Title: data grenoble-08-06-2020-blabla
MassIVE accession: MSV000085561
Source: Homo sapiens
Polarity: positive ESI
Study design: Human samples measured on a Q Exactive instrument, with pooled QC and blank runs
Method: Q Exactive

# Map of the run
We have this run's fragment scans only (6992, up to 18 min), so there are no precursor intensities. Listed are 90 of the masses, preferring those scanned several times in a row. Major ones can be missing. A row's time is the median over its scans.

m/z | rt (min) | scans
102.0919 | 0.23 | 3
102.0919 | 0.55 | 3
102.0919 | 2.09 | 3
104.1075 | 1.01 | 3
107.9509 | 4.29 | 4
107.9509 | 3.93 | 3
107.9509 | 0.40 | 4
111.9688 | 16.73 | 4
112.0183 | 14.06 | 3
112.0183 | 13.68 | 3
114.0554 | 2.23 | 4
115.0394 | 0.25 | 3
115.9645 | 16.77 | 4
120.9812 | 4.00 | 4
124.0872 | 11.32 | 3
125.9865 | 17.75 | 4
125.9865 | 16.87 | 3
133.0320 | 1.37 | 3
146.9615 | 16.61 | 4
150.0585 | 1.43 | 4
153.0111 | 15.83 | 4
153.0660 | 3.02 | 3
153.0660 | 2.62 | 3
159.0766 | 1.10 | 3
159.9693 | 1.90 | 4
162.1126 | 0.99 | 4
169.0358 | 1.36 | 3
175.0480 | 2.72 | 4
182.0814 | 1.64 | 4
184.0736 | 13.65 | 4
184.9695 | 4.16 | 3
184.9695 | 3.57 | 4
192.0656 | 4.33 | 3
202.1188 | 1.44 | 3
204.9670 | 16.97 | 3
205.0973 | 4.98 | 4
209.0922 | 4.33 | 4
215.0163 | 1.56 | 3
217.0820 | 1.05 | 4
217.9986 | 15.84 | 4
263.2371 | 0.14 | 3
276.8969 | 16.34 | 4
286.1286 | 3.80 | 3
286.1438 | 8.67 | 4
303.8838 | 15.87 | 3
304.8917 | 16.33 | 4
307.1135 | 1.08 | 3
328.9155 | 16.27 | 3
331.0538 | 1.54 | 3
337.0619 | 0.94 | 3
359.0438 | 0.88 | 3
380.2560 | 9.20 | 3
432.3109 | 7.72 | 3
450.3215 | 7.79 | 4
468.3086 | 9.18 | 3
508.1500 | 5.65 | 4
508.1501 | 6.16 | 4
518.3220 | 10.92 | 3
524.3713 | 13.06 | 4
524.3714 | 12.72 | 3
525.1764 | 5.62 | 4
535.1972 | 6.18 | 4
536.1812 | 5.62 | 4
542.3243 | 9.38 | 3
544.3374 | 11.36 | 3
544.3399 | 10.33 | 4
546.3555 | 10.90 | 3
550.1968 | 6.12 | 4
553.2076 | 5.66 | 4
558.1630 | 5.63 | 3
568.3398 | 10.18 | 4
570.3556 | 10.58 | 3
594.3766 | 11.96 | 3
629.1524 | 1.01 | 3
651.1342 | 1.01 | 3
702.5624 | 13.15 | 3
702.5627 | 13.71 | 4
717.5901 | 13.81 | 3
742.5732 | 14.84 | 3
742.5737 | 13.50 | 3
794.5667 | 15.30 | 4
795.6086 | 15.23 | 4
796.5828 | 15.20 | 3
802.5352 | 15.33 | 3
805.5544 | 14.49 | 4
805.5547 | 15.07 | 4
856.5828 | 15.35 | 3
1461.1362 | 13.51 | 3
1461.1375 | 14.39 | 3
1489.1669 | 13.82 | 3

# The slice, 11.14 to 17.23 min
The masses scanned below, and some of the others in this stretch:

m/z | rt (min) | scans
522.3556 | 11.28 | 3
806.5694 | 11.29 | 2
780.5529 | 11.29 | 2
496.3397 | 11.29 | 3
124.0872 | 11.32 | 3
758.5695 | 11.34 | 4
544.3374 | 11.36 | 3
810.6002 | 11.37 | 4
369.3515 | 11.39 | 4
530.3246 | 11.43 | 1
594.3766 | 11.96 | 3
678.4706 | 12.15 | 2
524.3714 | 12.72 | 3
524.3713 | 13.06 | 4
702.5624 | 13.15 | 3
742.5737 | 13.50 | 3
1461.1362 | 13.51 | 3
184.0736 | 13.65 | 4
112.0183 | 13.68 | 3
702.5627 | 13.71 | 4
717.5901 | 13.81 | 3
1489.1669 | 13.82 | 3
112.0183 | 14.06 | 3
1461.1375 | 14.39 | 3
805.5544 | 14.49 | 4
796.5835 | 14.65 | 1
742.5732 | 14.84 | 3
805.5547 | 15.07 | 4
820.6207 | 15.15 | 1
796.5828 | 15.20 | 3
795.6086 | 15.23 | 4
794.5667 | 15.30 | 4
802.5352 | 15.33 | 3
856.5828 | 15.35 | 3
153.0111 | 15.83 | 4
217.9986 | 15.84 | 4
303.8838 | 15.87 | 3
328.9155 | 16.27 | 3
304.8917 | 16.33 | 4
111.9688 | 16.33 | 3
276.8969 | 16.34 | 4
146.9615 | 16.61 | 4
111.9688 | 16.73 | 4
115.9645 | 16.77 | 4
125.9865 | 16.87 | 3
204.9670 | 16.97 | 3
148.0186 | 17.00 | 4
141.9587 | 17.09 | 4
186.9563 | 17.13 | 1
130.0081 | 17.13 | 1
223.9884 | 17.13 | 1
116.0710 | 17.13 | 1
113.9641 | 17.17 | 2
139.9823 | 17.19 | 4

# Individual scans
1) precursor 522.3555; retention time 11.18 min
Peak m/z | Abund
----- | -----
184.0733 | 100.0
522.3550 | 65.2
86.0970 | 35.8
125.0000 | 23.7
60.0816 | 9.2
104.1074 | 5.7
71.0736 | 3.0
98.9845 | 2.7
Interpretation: Fragments are those of a lysophosphatidylcholine. Mass fits LPC 18:1, C26H52NO7P, as [M+H]+.
Peaks: 522.3550 = C26H53NO7P+ (precursor); 184.0733 = C5H15NO4P+; 125.0000 = C2H6O4P+; 104.1074 = C5H14NO+; 86.0970 = C5H12N+; 60.0816 = C3H10N+

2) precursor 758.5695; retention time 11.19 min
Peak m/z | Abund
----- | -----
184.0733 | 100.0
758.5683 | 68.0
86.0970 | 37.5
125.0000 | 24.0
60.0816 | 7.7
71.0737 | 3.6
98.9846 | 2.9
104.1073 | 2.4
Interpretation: phosphatidylcholine; PC 34:2; C42H80NO8P; [M+H]+.
Peaks: 758.5683 = C42H81NO8P+ (precursor); 184.0733 = C5H15NO4P+; 125.0000 = C2H6O4P+; 86.0970 = C5H12N+; 60.0816 = C3H10N+

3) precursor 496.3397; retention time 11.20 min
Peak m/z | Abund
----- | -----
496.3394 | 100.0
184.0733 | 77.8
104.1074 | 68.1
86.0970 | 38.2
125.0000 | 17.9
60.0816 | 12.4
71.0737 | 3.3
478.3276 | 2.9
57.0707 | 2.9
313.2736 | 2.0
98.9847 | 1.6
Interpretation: Lipid: LPC 16:0 (C24H50NO7P, [M+H]+).
Peaks: 496.3394 = C24H51NO7P+ (precursor); 184.0733 = C5H15NO4P+; 125.0000 = C2H6O4P+; 104.1074 = C5H14NO+; 86.0970 = C5H12N+; 60.0816 = C3H10N+

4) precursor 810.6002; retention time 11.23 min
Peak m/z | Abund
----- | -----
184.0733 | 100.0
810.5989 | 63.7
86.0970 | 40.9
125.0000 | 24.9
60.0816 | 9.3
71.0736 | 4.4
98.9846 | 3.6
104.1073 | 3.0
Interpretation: phosphatidylcholine; PC 38:4; C46H84NO8P; [M+H]+.
Peaks: 810.5989 = C46H85NO8P+ (precursor); 184.0733 = C5H15NO4P+; 125.0000 = C2H6O4P+; 86.0970 = C5H12N+; 60.0816 = C3H10N+

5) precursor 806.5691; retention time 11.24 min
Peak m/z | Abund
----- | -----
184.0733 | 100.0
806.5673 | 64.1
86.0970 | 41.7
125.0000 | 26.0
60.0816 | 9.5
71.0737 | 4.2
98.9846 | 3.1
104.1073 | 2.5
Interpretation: Fragments are those of a phosphatidylcholine. Mass fits PC 38:6, C46H80NO8P, as [M+H]+.
Peaks: 806.5673 = C46H81NO8P+ (precursor); 184.0733 = C5H15NO4P+; 125.0000 = C2H6O4P+; 86.0970 = C5H12N+; 60.0816 = C3H10N+

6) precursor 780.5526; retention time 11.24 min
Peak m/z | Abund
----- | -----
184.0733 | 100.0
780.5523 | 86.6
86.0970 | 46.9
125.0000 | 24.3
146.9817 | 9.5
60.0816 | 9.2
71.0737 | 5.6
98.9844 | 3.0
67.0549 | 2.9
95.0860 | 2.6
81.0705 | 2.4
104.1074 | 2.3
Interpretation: Ion formula C42H80NNaO8P+; adduct and structure open. (p = 0.93). Likely class: Glycerophospholipids. This ion alone may not settle the call.
Peaks: 780.5523 = C42H80NNaO8P+ (precursor); 146.9817 = C2H5NaO4P+; 86.0970 = C5H12N+; 60.0816 = C3H10N+

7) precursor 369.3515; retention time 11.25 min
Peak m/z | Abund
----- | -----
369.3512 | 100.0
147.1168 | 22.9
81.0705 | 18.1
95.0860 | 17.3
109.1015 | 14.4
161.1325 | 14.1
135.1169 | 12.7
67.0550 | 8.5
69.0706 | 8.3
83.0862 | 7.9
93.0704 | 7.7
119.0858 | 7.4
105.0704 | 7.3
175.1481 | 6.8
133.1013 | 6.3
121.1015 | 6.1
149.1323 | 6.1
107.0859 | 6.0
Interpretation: Ion formula C27H45+; adduct and structure open. (p = 1.00). Likely class: Steroids and steroid derivatives.
Candidates, with the chance of each: 0.18 Cholestan-3-One, CC(C)CCCC(C)C1CCC2C3CCC4CC(=O)CCC4(C)C3CCC12C as [M+H-H2O]+; 0.07 5-beta-cholestan-3-beta,6-beta-diol, CC(C)CCCC(C)C1CCC2C3CC(O)C4CC(O)CCC4(C)C3CCC12C as [M+H-2H2O]+; 0.06 5beta-cholestane-3alpha,7alpha-diol, CC(C)CCCC(C)C1CCC2C3C(O)CC4CC(O)CCC4(C)C3CCC12C as [M+H-2H2O]+; 0.06 5alpha-Hydroxycholesterol, CC(C)CCCC(C)C1CCC2C3CCC4(O)CC(O)CCC4(C)C3CCC12C as [M+H-2H2O]+; 0.05 CC(C)CCCC(C)C1CCC2C3CCC4CC(O)CC(O)C4(C)C3CCC12C as [M+H-2H2O]+; 0.58 none of these
Peaks: 369.3512 = C27H45+ (precursor); 175.1481 = C13H19+; 161.1325 = C12H17+; 149.1323 = C11H17+; 147.1168 = C11H15+; 135.1169 = C10H15+; 133.1013 = C10H13+; 121.1015 = C9H13+; 119.0858 = C9H11+; 109.1015 = C8H13+; 107.0859 = C8H11+; 105.0704 = C8H9+; 95.0860 = C7H11+; 93.0704 = C7H9+; 83.0862 = C6H11+; 81.0705 = C6H9+; 69.0706 = C5H9+; 67.0550 = C5H7+

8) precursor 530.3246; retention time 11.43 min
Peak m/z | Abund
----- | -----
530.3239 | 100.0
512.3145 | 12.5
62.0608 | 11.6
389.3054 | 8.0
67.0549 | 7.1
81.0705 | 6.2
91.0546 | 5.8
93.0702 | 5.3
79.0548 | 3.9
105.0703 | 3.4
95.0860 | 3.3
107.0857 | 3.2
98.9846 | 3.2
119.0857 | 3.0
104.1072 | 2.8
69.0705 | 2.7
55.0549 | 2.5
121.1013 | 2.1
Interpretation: Ion formula C27H49NO7P+; adduct and structure open. (p = 0.97). Likely class: Glycerophospholipids.
Peaks: 530.3239 = C27H49NO7P+ (precursor); 512.3145 = C27H47NO6P+ (loss of H2O); 389.3054 = C25H41O3+; 121.1013 = C9H13+; 119.0857 = C9H11+; 107.0857 = C8H11+; 105.0703 = C8H9+; 104.1072 = C5H14NO+; 98.9846 = H4O4P+; 95.0860 = C7H11+; 93.0702 = C7H9+; 91.0546 = C7H7+; 81.0705 = C6H9+; 79.0548 = C6H7+; 69.0705 = C5H9+; 67.0549 = C5H7+; 62.0608 = C2H8NO+; 55.0549 = C4H7+

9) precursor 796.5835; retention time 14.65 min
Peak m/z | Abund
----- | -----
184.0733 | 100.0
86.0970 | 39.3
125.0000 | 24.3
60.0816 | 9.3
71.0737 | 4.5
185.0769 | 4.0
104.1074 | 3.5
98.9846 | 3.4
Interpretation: Ion formula C45H83NO8P+; adduct and structure open. (p = 0.94). Likely class: Glycerophospholipids.
Peaks: 184.0733 = C5H15NO4P+; 125.0000 = C2H6O4P+; 86.0970 = C5H12N+; 60.0816 = C3H10N+

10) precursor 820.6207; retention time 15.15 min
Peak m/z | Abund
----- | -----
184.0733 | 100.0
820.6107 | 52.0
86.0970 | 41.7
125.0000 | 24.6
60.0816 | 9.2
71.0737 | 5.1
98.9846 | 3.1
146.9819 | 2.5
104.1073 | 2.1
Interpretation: C48H87NO7P+; most likely C48H86NO7P as [M+H]+. No structure assigned. (p = 0.93). Likely class: Glycerophospholipids.
Peaks: 184.0733 = C5H15NO4P+; 125.0000 = C2H6O4P+; 86.0970 = C5H12N+; 60.0816 = C3H10N+

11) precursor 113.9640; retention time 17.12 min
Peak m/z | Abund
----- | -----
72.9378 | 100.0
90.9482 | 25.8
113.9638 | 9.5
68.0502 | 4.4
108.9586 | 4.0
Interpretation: Probably not a sample metabolite as such: iron adduct ion, FeC2H4NO+. (p = 0.97)

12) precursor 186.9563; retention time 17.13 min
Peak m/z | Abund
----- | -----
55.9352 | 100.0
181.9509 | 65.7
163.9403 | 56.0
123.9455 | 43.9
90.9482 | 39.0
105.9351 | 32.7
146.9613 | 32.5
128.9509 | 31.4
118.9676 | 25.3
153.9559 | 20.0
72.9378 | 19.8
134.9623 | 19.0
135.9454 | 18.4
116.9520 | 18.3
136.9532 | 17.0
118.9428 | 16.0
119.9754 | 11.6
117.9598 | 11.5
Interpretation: Likely inorganic or metal-containing ion. (p = 0.80)

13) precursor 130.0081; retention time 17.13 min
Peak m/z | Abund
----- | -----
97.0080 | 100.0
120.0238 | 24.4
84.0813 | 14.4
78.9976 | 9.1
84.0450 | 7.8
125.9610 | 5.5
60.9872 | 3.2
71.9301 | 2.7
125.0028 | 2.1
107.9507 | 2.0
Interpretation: Probably not a sample metabolite as such: aluminium adduct ion, AlC3H5NO3+. (p = 0.52)

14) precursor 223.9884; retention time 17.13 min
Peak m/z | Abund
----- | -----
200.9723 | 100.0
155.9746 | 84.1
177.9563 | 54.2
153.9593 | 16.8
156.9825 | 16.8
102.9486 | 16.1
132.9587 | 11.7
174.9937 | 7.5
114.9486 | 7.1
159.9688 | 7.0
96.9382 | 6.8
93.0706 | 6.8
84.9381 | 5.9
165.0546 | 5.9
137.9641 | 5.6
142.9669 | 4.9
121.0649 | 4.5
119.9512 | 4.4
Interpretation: Likely inorganic or metal-containing ion. (p = 0.80)

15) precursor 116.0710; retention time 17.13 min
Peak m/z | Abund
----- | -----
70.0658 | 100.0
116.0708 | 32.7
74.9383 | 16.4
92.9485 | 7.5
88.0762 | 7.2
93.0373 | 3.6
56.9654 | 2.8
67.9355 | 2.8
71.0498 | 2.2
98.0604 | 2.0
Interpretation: Likely Proline, O=C(O)C1CCCN1 or a close isomer (C5H9NO2, [M+H]+). (p = 0.71).
Candidates for C5H9NO2 [M+H]+, with the chance of each: 0.35 Proline, O=C(O)C1CCCN1; 0.65 none of these
Peaks: 116.0708 = C5H10NO2+ (precursor); 88.0762 = C4H10NO+ (loss of CO); 70.0658 = C4H8N+ (loss of CH2O2)

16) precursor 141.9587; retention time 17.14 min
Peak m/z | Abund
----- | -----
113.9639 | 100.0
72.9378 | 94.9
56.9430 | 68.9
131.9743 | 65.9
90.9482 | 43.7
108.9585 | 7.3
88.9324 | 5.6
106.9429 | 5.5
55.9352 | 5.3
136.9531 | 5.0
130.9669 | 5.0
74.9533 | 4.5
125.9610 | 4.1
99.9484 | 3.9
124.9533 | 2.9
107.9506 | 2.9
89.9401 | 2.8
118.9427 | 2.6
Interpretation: Likely inorganic or metal-containing ion. (p = 0.80)

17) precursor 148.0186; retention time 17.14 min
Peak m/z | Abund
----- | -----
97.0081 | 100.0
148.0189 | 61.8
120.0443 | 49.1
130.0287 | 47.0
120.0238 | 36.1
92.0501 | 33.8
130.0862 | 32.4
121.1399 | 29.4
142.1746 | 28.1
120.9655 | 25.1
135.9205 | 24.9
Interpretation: Precursor loses CO to 120.0238. Formula: undetermined. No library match.

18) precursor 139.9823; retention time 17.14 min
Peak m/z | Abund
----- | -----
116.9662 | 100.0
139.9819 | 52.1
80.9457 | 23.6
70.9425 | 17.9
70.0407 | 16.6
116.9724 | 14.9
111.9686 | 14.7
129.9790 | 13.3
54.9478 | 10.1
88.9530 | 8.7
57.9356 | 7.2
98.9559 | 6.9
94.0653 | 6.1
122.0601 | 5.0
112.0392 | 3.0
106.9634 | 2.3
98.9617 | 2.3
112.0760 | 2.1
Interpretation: Likely inorganic or metal-containing ion. (p = 0.80)

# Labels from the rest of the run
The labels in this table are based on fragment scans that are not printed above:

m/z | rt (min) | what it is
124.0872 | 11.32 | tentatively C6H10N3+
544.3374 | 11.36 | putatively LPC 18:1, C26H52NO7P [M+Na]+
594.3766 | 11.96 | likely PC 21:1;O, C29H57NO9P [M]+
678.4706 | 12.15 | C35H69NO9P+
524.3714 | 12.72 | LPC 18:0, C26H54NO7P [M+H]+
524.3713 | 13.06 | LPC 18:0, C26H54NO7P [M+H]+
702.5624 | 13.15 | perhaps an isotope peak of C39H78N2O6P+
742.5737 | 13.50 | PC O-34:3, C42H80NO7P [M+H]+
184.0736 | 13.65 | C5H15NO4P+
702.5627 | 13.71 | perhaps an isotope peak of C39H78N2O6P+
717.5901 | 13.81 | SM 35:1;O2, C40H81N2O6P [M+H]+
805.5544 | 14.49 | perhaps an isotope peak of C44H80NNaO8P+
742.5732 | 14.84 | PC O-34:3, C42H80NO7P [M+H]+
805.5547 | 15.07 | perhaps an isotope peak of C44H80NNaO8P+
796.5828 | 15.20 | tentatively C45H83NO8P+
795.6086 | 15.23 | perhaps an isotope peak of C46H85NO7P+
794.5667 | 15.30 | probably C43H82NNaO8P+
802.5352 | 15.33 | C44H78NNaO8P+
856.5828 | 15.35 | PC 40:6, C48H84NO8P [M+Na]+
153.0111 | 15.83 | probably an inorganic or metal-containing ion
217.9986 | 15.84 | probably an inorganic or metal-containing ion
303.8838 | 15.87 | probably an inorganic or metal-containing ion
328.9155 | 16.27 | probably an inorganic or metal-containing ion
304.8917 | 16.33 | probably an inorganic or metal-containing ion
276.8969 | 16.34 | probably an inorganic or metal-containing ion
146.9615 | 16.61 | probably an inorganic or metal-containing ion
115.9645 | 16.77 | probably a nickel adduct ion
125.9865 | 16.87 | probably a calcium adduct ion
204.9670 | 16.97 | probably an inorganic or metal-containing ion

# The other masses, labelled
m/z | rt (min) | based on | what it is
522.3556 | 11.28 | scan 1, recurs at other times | LPC 18:1, C26H52NO7P [M+H]+ (perhaps background, or a peak's tail)
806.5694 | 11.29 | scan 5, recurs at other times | PC 38:6, C46H80NO8P [M+H]+ (perhaps background, or a peak's tail)
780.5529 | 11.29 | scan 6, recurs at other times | probably C42H80NNaO8P+ (perhaps background, or a peak's tail)
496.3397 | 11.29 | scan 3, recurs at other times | LPC 16:0, C24H50NO7P [M+H]+ (perhaps background, or a peak's tail)
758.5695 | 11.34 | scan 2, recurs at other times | PC 34:2, C42H80NO8P [M+H]+ (perhaps background, or a peak's tail)
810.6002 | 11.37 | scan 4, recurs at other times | PC 38:4, C46H84NO8P [M+H]+ (perhaps background, or a peak's tail)
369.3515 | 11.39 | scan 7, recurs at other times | C27H45+ (perhaps background, or a peak's tail)
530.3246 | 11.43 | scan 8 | C27H49NO7P+
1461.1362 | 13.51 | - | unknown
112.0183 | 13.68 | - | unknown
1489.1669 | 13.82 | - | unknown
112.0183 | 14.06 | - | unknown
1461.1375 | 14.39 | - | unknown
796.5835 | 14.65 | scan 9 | C45H83NO8P+
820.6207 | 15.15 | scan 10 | probably C48H86NO7P [M+H]+
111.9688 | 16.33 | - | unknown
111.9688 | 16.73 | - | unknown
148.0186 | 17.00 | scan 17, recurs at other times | unknown (perhaps background, or a peak's tail)
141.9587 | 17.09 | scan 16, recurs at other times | probably an inorganic or metal-containing ion (perhaps background, or a peak's tail)
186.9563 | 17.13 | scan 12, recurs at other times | probably an inorganic or metal-containing ion (perhaps background, or a peak's tail)
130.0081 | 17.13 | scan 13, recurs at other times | probably an aluminium adduct ion (perhaps background, or a peak's tail)
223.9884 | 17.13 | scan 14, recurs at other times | probably an inorganic or metal-containing ion (perhaps background, or a peak's tail)
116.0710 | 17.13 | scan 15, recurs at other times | likely Proline or an isomer, C5H9NO2 [M+H]+ (perhaps background, or a peak's tail)
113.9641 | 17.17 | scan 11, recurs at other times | probably an iron adduct ion (perhaps background, or a peak's tail)
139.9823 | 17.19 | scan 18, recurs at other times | probably an inorganic or metal-containing ion (perhaps background, or a peak's tail)